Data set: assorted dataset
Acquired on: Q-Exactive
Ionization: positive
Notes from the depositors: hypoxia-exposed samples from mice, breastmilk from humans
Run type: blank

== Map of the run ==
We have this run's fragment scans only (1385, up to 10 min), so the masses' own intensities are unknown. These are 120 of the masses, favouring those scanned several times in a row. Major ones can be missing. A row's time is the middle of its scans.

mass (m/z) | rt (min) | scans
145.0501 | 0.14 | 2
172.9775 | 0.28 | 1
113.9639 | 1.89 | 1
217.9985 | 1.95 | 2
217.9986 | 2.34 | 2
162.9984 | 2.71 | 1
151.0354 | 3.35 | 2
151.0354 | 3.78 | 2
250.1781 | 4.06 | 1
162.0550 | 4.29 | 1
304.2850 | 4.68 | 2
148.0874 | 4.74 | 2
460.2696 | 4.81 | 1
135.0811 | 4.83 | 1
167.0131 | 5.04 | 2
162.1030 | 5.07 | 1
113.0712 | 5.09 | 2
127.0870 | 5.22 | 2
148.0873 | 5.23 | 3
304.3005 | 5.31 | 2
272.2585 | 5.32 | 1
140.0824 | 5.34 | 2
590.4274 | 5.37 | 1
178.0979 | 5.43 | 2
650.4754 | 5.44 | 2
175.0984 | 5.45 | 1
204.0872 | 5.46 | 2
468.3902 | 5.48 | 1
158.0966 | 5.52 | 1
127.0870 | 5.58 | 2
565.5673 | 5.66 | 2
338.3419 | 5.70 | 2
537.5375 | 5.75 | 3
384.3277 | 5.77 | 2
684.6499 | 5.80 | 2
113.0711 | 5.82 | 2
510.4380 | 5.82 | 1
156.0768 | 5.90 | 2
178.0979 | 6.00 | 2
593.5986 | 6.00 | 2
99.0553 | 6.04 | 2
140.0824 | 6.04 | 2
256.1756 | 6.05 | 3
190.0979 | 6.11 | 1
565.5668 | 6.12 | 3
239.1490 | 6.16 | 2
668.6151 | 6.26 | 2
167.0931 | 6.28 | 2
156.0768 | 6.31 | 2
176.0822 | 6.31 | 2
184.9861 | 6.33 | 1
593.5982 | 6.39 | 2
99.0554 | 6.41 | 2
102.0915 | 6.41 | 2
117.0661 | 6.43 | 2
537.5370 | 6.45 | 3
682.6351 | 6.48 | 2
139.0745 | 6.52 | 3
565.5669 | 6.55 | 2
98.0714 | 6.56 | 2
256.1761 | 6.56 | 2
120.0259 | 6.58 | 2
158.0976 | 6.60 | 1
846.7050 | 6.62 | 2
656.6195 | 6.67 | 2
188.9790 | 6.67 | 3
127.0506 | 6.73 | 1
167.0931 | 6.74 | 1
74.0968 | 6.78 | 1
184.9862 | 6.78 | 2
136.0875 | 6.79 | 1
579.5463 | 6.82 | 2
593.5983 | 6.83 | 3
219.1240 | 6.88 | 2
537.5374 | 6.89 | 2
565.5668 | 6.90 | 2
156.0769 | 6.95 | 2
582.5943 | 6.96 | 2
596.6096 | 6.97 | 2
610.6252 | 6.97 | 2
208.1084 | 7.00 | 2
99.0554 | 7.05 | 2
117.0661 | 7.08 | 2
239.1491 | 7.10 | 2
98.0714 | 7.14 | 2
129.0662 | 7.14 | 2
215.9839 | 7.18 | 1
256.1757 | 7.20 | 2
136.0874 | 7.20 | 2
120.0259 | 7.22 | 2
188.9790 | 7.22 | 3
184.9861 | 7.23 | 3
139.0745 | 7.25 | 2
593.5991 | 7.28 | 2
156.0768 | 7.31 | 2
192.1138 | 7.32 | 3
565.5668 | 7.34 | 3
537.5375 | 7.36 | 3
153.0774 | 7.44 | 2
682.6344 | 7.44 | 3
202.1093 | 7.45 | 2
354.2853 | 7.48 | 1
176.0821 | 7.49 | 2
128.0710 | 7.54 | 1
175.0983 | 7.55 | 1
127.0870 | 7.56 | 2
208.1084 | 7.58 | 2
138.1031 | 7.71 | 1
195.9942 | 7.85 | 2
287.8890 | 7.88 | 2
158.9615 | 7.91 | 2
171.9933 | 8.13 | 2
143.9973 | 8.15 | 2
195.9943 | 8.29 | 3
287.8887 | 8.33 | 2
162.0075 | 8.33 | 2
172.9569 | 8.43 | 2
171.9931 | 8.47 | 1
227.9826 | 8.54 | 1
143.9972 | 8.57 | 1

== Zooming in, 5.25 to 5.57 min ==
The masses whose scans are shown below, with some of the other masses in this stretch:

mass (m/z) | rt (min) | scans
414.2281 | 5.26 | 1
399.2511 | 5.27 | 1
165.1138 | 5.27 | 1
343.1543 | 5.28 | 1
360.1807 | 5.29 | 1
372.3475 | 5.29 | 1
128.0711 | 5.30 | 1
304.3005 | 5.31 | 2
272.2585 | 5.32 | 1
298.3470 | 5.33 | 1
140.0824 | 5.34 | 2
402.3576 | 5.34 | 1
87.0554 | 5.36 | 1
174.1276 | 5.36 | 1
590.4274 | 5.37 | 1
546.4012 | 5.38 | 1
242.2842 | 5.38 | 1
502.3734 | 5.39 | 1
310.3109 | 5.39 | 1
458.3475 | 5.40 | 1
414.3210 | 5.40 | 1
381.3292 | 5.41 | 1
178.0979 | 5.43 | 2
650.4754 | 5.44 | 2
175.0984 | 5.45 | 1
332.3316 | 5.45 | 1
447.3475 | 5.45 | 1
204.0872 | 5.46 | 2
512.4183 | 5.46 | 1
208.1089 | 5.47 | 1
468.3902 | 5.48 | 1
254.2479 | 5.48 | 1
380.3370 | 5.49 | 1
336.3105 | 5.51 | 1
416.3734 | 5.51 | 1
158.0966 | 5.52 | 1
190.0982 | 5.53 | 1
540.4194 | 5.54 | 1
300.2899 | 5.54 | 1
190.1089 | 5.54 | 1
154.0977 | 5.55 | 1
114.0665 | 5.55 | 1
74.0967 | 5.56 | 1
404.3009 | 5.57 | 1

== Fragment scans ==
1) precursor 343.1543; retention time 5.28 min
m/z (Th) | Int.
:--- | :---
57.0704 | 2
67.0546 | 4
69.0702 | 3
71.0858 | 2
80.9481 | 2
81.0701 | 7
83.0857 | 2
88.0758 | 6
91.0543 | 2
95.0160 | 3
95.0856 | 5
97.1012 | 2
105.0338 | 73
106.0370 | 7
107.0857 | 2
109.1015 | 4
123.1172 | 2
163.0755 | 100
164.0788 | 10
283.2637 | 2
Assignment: Tentatively Di(propylene glycol) dibenzoate, CC(COCC(C)OC(=O)c1ccccc1)OC(=O)c1ccccc1 (C20H22O5, [M+H]+). Confidence 0.60.
Assigned peaks:
  81.0701 = C6H9+
  95.0856 = C7H11+
  105.0338 = C7H5O+
  163.0755 = C10H11O2+
Ranked candidates for C20H22O5 [M+H]+:
  Di(propylene glycol) dibenzoate, CC(COCC(C)OC(=O)c1ccccc1)OC(=O)c1ccccc1 (0.60)
  2-(2-benzoyloxypropoxy)propyl benzoate, CC(COC(=O)c1ccccc1)OCC(C)OC(=O)c1ccccc1 (0.11)
  3-(3-benzoyloxypropoxy)propyl benzoate, O=C(OCCCOCCCOC(=O)c1ccccc1)c1ccccc1 (0.10)
  2-(1-benzoyloxypropan-2-yloxy)propyl benzoate, CC(COC(=O)c1ccccc1)OC(C)COC(=O)c1ccccc1 (0.09)
  none of these (0.10)

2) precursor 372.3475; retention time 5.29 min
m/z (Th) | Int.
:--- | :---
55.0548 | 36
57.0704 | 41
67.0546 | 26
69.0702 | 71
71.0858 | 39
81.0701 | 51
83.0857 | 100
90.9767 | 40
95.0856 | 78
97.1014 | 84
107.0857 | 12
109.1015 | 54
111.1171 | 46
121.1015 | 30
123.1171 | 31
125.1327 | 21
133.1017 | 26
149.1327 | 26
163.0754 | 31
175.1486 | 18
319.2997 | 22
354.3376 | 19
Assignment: The ion is C22H46NO3+. Confidence 0.99.
Assigned peaks:
  55.0548 = C4H7+
  57.0704 = C4H9+
  67.0546 = C5H7+
  69.0702 = C5H9+
  71.0858 = C5H11+
  81.0701 = C6H9+
  83.0857 = C6H11+
  95.0856 = C7H11+
  97.1014 = C7H13+
  107.0857 = C8H11+
  109.1015 = C8H13+
  111.1171 = C8H15+
  121.1015 = C9H13+
  123.1171 = C9H15+
  125.1327 = C9H17+
  133.1017 = C10H13+
  149.1327 = C11H17+
  175.1486 = C13H19+
  319.2997 = C22H39O+ (2 H2O + NH3 lost)
  354.3376 = C22H44NO2+ (H2O lost)

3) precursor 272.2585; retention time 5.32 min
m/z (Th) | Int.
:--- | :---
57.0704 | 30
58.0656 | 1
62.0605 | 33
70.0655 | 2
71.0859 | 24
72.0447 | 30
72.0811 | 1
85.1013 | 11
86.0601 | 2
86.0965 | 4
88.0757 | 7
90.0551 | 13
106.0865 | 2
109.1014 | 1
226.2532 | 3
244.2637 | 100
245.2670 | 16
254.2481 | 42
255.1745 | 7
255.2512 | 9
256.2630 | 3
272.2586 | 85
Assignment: Ion C16H34NO2+, likely [M+H]+ of C16H33NO2; structure open. Confidence 0.86.
Assigned peaks:
  57.0704 = C4H9+
  62.0605 = C2H8NO+
  71.0859 = C5H11+
  72.0447 = C3H6NO+
  85.1013 = C6H13+
  86.0965 = C5H12N+
  88.0757 = C4H10NO+
  90.0551 = C3H8NO2+
  244.2637 = C15H34NO+ (CO lost)
  254.2481 = C16H32NO+ (H2O lost)
  272.2586 = precursor

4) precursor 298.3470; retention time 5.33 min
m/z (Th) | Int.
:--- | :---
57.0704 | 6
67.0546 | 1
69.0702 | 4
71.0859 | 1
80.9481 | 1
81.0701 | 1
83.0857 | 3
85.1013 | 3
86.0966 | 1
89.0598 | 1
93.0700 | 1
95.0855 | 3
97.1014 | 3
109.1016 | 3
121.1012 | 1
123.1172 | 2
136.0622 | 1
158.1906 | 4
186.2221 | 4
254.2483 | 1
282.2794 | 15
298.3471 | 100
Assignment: Low-mass fragments fit 158.1906 C10H24N+, 97.1014 C7H13+, 95.0855 C7H11+, 93.0700 C7H9+, 89.0598 C4H9O2+, 86.0966 C5H12N+, 85.1013 C6H13+, 83.0857 C6H11+, 81.0701 C6H9+, 71.0859 C5H11+, 69.0702 C5H9+, 67.0546 C5H7+, 57.0704 C4H9+.

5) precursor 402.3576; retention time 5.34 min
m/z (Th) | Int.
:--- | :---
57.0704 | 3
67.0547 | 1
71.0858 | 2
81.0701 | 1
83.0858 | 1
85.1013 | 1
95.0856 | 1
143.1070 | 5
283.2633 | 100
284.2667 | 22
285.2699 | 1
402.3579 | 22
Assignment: [M]+ of C23H48NO4; a weak lead is 2-hexadecanoyloxyethyl-bis(2-hydroxyethyl)-methylazanium, CCCCCCCCCCCCCCCC(=O)OCC[N+](C)(CCO)CCO or something close to it. Confidence 0.70.
Assigned peaks:
  143.1070 = C8H15O2+
  283.2633 = C18H35O2+
  402.3579 = precursor

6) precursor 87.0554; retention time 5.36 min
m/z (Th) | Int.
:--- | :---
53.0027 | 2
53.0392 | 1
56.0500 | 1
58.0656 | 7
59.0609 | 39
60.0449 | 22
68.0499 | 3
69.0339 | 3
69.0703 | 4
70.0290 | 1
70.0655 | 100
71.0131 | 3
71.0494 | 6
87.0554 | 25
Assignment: Ion C3H7N2O+, likely [M+H]+ of C3H6N2O; structure open.

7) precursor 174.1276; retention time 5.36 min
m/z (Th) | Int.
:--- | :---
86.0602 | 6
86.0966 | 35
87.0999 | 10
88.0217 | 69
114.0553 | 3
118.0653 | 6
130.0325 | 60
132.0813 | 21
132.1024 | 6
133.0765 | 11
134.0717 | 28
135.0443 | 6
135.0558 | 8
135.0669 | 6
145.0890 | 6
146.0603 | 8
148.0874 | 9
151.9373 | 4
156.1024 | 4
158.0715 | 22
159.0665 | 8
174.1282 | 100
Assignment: Losses from the precursor: C3H6 to 132.0813. Low-mass fragments fit 132.0813 C9H10N+, 118.0653 C8H8N+.

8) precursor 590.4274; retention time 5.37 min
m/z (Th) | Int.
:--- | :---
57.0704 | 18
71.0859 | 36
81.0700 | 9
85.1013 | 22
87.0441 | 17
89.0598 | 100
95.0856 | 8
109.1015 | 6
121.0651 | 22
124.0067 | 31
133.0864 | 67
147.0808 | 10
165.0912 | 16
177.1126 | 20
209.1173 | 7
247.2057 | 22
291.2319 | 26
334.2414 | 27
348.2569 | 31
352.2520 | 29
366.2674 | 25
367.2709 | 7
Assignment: The ion is C31H60NO9+. Confidence 0.94.
Assigned peaks:
  57.0704 = C4H9+
  71.0859 = C5H11+
  81.0700 = C6H9+
  85.1013 = C6H13+
  87.0441 = C4H7O2+
  95.0856 = C7H11+
  109.1015 = C8H13+
  121.0651 = C8H9O+
  147.0808 = C10H11O+
  165.0912 = C10H13O2+
  209.1173 = C12H17O3+
  247.2057 = C17H27O+
  291.2319 = C19H31O2+

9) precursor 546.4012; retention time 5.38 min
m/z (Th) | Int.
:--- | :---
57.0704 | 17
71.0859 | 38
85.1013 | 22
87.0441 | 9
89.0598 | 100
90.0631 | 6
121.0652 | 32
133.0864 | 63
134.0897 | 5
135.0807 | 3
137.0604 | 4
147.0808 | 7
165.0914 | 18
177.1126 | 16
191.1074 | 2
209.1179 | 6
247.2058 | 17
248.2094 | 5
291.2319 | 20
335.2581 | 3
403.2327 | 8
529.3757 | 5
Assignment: [M+NH4]+ of C29H52O8; a weak lead is CCCCCCCCCc1ccc(OCCOCCOCCOCCOCCOCCOCCO)cc1 or something close to it. Confidence 0.52.
Assigned peaks:
  57.0704 = C4H9+
  71.0859 = C5H11+
  85.1013 = C6H13+
  87.0441 = C4H7O2+
  121.0652 = C8H9O+
  137.0604 = C8H9O2+
  147.0808 = C10H11O+
  165.0914 = C10H13O2+
  209.1179 = C12H17O3+
  247.2058 = C17H27O+
  291.2319 = C19H31O2+
  403.2327 = C20H35O8+
  529.3757 = C29H53O8+ (NH3 lost)
Ranked candidates for C29H52O8 [M+NH4]+:
  CCCCCCCCCc1ccc(OCCOCCOCCOCCOCCOCCOCCO)cc1 (0.22)
  CCCCCCC(C)(C)c1ccc(OCCOCCOCCOCCOCCOCCOCCO)cc1 (0.18)
  none of these (0.60)

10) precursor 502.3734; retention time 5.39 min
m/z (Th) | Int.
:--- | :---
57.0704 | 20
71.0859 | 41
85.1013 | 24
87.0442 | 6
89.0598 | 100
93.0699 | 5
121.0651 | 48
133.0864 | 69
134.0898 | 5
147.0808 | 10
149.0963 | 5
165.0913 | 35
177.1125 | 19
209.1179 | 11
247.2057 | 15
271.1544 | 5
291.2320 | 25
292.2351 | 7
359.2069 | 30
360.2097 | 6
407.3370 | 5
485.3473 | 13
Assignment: Ion C27H52NO7+, likely [M+NH4]+ of C27H48O7; structure open. Confidence 0.97. Class: Benzene and substituted derivatives.
Assigned peaks:
  57.0704 = C4H9+
  71.0859 = C5H11+
  85.1013 = C6H13+
  87.0442 = C4H7O2+
  93.0699 = C7H9+
  121.0651 = C8H9O+
  147.0808 = C10H11O+
  149.0963 = C10H13O+
  165.0913 = C10H13O2+
  209.1179 = C12H17O3+
  247.2057 = C17H27O+
  271.1544 = C14H23O5+
  359.2069 = C18H31O7+
  407.3370 = C22H47O6+ (C5H5NO lost)
  485.3473 = C27H49O7+ (NH3 lost)
Ranked candidates for C27H48O7 [M+NH4]+:
  CCCCCCC(C)(C)c1ccc(OCCOCCOCCOCCOCCOCCO)cc1 (0.21)
  CCCCCCCCCc1ccc(OCCOCCOCCOCCOCCOCCO)cc1 (0.14)
  none of these (0.65)

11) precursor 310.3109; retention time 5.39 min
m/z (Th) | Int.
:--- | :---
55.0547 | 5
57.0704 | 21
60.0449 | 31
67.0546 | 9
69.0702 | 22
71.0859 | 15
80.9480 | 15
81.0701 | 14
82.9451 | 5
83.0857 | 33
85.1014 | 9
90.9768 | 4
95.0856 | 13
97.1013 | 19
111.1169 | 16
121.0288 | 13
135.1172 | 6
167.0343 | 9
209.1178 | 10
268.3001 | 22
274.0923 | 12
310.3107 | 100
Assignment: Best ion formula, uncertain: C20H40NO+. Confidence 0.84.
Assigned peaks:
  55.0547 = C4H7+
  57.0704 = C4H9+
  60.0449 = C2H6NO+
  67.0546 = C5H7+
  69.0702 = C5H9+
  71.0859 = C5H11+
  81.0701 = C6H9+
  83.0857 = C6H11+
  85.1014 = C6H13+
  95.0856 = C7H11+
  97.1013 = C7H13+
  111.1169 = C8H15+
  135.1172 = C10H15+
  268.3001 = C18H38N+ (C2H2O lost)
  310.3107 = precursor

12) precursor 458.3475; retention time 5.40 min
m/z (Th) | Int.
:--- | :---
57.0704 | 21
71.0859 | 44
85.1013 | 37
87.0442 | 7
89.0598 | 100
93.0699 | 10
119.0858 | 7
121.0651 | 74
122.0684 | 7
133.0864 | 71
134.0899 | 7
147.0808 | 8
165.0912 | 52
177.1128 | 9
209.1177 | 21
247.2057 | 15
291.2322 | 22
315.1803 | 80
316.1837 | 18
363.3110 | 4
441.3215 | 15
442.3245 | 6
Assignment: Ion C25H48NO6+, likely [M+NH4]+ of C25H44O6; structure open. Confidence 0.98.
Assigned peaks:
  57.0704 = C4H9+
  71.0859 = C5H11+
  85.1013 = C6H13+
  87.0442 = C4H7O2+
  93.0699 = C7H9+
  119.0858 = C9H11+
  121.0651 = C8H9O+
  147.0808 = C10H11O+
  165.0912 = C10H13O2+
  209.1177 = C12H17O3+
  247.2057 = C17H27O+
  315.1803 = C16H27O6+
  363.3110 = C20H43O5+ (C5H5NO lost)
  441.3215 = C25H45O6+ (NH3 lost)
Ranked candidates for C25H44O6 [M+NH4]+:
  CCCCCCC(C)(C)c1ccc(OCCOCCOCCOCCOCCO)cc1 (0.28)
  CCCCCCCCCc1ccc(OCCOCCOCCOCCOCCO)cc1 (0.14)
  none of these (0.58)

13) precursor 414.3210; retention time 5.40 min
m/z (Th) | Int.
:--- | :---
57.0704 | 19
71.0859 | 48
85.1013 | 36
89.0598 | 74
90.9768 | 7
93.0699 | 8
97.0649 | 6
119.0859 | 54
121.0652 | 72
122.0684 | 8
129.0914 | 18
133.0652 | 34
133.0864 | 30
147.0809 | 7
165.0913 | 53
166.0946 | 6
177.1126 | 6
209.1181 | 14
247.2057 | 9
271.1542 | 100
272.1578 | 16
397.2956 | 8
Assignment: [M+NH4]+ of C23H40O5; a weak lead is nonoxynol 4, CCCCCCCCCc1ccc(OCCOCCOCCOCCO)cc1 or something close to it. Confidence 0.51.
Assigned peaks:
  57.0704 = C4H9+
  71.0859 = C5H11+
  85.1013 = C6H13+
  93.0699 = C7H9+
  97.0649 = C6H9O+
  119.0859 = C9H11+
  121.0652 = C8H9O+
  129.0914 = C7H13O2+
  133.0652 = C9H9O+
  147.0809 = C10H11O+
  165.0913 = C10H13O2+
  209.1181 = C12H17O3+
  271.1542 = C14H23O5+
  397.2956 = C23H41O5+ (NH3 lost)

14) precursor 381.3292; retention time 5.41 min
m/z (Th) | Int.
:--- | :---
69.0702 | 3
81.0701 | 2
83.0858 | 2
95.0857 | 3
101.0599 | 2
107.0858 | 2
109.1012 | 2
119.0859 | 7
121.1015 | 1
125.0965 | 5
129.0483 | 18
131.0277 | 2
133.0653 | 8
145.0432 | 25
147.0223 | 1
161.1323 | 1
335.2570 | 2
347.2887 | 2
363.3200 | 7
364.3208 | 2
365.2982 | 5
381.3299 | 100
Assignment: Losses from the precursor: H2O to 363.3200. Low-mass fragments fit 161.1323 C12H17+, 125.0965 C8H13O+, 121.1015 C9H13+, 119.0859 C9H11+, 109.1012 C8H13+, 107.0858 C8H11+, 101.0599 C5H9O2+, 95.0857 C7H11+, 83.0858 C6H11+, 81.0701 C6H9+, 69.0702 C5H9+.

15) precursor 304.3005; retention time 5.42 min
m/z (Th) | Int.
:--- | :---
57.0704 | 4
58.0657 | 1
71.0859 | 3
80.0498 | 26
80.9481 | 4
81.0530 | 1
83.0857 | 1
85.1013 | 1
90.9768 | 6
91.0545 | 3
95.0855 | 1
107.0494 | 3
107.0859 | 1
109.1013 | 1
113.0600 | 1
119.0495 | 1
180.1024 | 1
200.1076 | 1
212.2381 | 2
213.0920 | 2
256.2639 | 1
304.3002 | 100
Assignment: [M]+ of C21H38N; a weak lead is Benzododecinium, CCCCCCCCCCCC[N+](C)(C)Cc1ccccc1 or something close to it. Confidence 0.52.
Assigned peaks:
  57.0704 = C4H9+
  58.0657 = C3H8N+
  71.0859 = C5H11+
  80.0498 = C5H6N+
  91.0545 = C7H7+
  212.2381 = C14H30N+ (C7H8 lost)
  304.3002 = precursor
Ranked candidates for C21H38N [M]+:
  Benzododecinium, CCCCCCCCCCCC[N+](C)(C)Cc1ccccc1 (0.50)
  Cetylpyridinium, CCCCCCCCCCCCCCCC[n+]1ccccc1 (0.10)
  none of these (0.40)

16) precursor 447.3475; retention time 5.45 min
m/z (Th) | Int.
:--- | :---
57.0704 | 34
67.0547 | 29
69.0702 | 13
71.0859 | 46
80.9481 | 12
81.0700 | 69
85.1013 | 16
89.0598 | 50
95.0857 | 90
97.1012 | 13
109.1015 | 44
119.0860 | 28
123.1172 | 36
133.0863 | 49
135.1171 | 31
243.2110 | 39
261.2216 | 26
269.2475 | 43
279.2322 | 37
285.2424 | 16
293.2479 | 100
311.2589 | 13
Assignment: Best ion formula, uncertain: C28H47O4+. Confidence 0.66.
Assigned peaks:
  57.0704 = C4H9+
  67.0547 = C5H7+
  69.0702 = C5H9+
  71.0859 = C5H11+
  81.0700 = C6H9+
  85.1013 = C6H13+
  95.0857 = C7H11+
  97.1012 = C7H13+
  109.1015 = C8H13+
  119.0860 = C9H11+
  123.1172 = C9H15+
  135.1171 = C10H15+
  243.2110 = C18H27+
  261.2216 = C18H29O+
  269.2475 = C17H33O2+
  279.2322 = C18H31O2+
  285.2424 = C17H33O3+
  293.2479 = C19H33O2+
  311.2589 = C19H35O3+

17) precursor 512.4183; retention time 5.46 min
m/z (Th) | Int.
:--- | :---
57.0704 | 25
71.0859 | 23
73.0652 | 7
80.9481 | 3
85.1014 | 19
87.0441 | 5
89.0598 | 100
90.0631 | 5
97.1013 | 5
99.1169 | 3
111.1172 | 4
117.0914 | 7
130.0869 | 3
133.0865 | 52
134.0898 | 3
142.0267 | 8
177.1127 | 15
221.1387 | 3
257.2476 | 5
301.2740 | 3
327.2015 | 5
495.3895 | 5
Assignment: [M+NH4]+ of C26H54O8; a weak lead is Dodecylheptaglycol, CCCCCCCCCCCCOCCOCCOCCOCCOCCOCCOCCO or something close to it. Confidence 0.53. Class: Organooxygen compounds.
Assigned peaks:
  57.0704 = C4H9+
  71.0859 = C5H11+
  73.0652 = C4H9O+
  85.1014 = C6H13+
  87.0441 = C4H7O2+
  89.0598 = C4H9O2+
  97.1013 = C7H13+
  111.1172 = C8H15+
  117.0914 = C6H13O2+
  133.0865 = C6H13O3+
  177.1127 = C8H17O4+
  257.2476 = C16H33O2+
  327.2015 = C14H31O8+
  495.3895 = C26H55O8+ (NH3 lost)

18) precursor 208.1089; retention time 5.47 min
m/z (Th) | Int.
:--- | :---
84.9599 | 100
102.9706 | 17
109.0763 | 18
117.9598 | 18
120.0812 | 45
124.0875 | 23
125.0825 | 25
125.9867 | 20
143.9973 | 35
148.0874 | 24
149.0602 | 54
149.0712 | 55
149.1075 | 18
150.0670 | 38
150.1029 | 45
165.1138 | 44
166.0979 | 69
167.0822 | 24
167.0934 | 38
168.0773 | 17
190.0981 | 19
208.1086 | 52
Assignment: Best ion formula, uncertain: C10H14N3O2+. This spectrum alone may not be enough to confirm it. Confidence 0.75.
Assigned peaks:
  109.0763 = C6H9N2+ (C4H5NO2 lost)
  120.0812 = C8H10N+ (C2H4N2O2 lost)
  124.0875 = C6H10N3+ (C4H4O2 lost)
  148.0874 = C8H10N3+ (C2H4O2 lost)
  149.0602 = C9H9O2+ (CH5N3 lost)
  149.0712 = C8H9N2O+ (C2H5NO lost)
  149.1075 = C9H13N2+ (CHNO2 lost)
  150.0670 = C7H8N3O+ (C3H6O lost)
  150.1029 = C8H12N3+ (C2H2O2 lost)
  166.0979 = C8H12N3O+ (C2H2O lost)
  167.0822 = C8H11N2O2+ (C2H3N lost)
  168.0773 = C7H10N3O2+ (C3H4 lost)
  190.0981 = C10H12N3O+ (H2O lost)
  208.1086 = precursor

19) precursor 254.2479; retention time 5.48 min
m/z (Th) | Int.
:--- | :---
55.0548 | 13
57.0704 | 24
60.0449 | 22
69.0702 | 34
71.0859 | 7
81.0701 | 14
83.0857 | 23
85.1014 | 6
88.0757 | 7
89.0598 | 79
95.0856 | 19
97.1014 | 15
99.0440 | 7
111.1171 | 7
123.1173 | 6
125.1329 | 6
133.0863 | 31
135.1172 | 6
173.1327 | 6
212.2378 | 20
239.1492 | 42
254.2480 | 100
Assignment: Best ion formula, uncertain: C16H32NO+. This spectrum alone may not be enough to confirm it. Confidence 0.58.
Assigned peaks:
  55.0548 = C4H7+
  57.0704 = C4H9+
  60.0449 = C2H6NO+
  69.0702 = C5H9+
  71.0859 = C5H11+
  81.0701 = C6H9+
  83.0857 = C6H11+
  85.1014 = C6H13+
  88.0757 = C4H10NO+
  95.0856 = C7H11+
  97.1014 = C7H13+
  111.1171 = C8H15+
  123.1173 = C9H15+
  125.1329 = C9H17+
  135.1172 = C10H15+
  212.2378 = C14H30N+ (C2H2O lost)
  254.2480 = precursor

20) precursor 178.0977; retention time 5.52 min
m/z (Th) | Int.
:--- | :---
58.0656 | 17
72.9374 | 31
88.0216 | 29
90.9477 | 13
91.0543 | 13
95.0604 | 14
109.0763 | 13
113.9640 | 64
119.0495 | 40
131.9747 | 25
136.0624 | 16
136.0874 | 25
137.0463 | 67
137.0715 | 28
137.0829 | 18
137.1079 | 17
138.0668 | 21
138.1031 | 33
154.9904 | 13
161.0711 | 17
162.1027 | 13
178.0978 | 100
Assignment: Best ion formula, uncertain: C9H12N3O+.

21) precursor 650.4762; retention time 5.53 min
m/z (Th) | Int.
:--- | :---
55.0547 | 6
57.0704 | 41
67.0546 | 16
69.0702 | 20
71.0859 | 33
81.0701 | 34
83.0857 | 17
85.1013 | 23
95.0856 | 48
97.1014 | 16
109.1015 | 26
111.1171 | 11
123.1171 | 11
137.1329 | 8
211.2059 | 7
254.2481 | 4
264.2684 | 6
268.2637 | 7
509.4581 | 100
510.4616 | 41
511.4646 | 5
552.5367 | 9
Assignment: Lipid: PE 29:0 (C34H68NO8P, [M+H]+).
Assigned peaks:
  55.0547 = C4H7+
  57.0704 = C4H9+
  67.0546 = C5H7+
  69.0702 = C5H9+
  71.0859 = C5H11+
  81.0701 = C6H9+
  83.0857 = C6H11+
  85.1013 = C6H13+
  95.0856 = C7H11+
  97.1014 = C7H13+
  109.1015 = C8H13+
  111.1171 = C8H15+
  123.1171 = C9H15+
  137.1329 = C10H17+
  211.2059 = C14H27O+
  254.2481 = C16H32NO+
  264.2684 = C18H34N+
  268.2637 = C17H34NO+
  509.4581 = C32H61O4+

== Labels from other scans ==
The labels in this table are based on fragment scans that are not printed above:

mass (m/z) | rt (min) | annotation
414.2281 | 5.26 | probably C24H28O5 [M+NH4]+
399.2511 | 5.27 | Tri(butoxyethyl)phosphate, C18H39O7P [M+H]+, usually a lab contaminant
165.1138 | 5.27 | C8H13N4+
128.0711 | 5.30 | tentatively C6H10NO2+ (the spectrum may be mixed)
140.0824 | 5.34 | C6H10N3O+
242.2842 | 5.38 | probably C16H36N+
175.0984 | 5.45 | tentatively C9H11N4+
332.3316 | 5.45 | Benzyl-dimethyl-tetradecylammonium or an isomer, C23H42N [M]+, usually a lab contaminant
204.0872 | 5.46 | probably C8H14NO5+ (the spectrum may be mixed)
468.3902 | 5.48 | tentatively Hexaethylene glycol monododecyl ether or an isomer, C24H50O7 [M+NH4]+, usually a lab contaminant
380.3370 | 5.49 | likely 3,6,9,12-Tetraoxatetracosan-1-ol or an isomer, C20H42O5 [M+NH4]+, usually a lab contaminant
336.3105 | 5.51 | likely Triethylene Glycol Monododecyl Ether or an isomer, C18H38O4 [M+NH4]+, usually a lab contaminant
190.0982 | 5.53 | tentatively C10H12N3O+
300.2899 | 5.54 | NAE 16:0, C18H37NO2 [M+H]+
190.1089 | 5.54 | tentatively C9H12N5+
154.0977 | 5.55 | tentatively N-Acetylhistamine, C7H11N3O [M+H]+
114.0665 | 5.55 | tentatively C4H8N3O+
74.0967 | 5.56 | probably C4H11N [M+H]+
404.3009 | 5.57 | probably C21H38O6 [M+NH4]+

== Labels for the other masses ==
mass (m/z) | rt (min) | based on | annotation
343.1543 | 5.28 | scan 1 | tentatively Di(propylene glycol) dibenzoate, C20H22O5 [M+H]+, usually a lab contaminant
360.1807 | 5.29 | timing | probably [M+NH4]+ of the molecule that gives 343.1543 (tentatively Di(propylene glycol) dibenzoate), usually a lab contaminant
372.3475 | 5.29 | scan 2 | C22H46NO3+
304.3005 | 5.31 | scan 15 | tentatively Benzododecinium or an isomer, C21H38N [M]+, usually a lab contaminant
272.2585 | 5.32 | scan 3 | probably C16H33NO2 [M+H]+
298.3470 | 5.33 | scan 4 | no label
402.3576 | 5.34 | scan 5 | tentatively 2-hexadecanoyloxyethyl-bis(2-hydroxyethyl)-methylazanium or an isomer, C23H48NO4 [M]+, usually a lab contaminant
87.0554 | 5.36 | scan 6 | probably C3H6N2O [M+H]+
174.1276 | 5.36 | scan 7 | no label
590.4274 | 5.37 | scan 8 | C31H60NO9+, in a PEG-type series, so probably a contaminant
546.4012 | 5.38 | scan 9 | tentatively CCCCCCCCCc1ccc(OCCOCCOCCOCCOCCOCCOCCO)cc1 or an isomer, C29H52O8 [M+NH4]+, usually a lab contaminant
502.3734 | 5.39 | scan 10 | probably C27H48O7 [M+NH4]+, in a PEG-type series, so probably a contaminant
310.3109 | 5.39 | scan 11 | tentatively C20H40NO+
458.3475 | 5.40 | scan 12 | probably C25H44O6 [M+NH4]+, in a PEG-type series, so probably a contaminant
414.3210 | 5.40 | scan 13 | tentatively nonoxynol 4 or an isomer, C23H40O5 [M+NH4]+, usually a lab contaminant
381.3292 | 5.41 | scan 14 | no label
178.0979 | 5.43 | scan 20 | tentatively C9H12N3O+
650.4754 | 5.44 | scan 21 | PE 29:0, C34H68NO8P [M+H]+
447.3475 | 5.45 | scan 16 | tentatively C28H47O4+
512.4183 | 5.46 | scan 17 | tentatively Dodecylheptaglycol or an isomer, C26H54O8 [M+NH4]+, usually a lab contaminant
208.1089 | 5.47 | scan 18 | tentatively C10H14N3O2+
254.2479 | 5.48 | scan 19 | tentatively C16H32NO+
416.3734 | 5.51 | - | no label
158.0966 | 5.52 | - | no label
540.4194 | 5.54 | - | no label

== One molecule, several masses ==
- At 5.28 min, 2 masses probably come from one molecule, tentatively Di(propylene glycol) dibenzoate (C20H22O5), usually a lab contaminant: 343.1543 [M+H]+ and 360.1807 [M+NH4]+.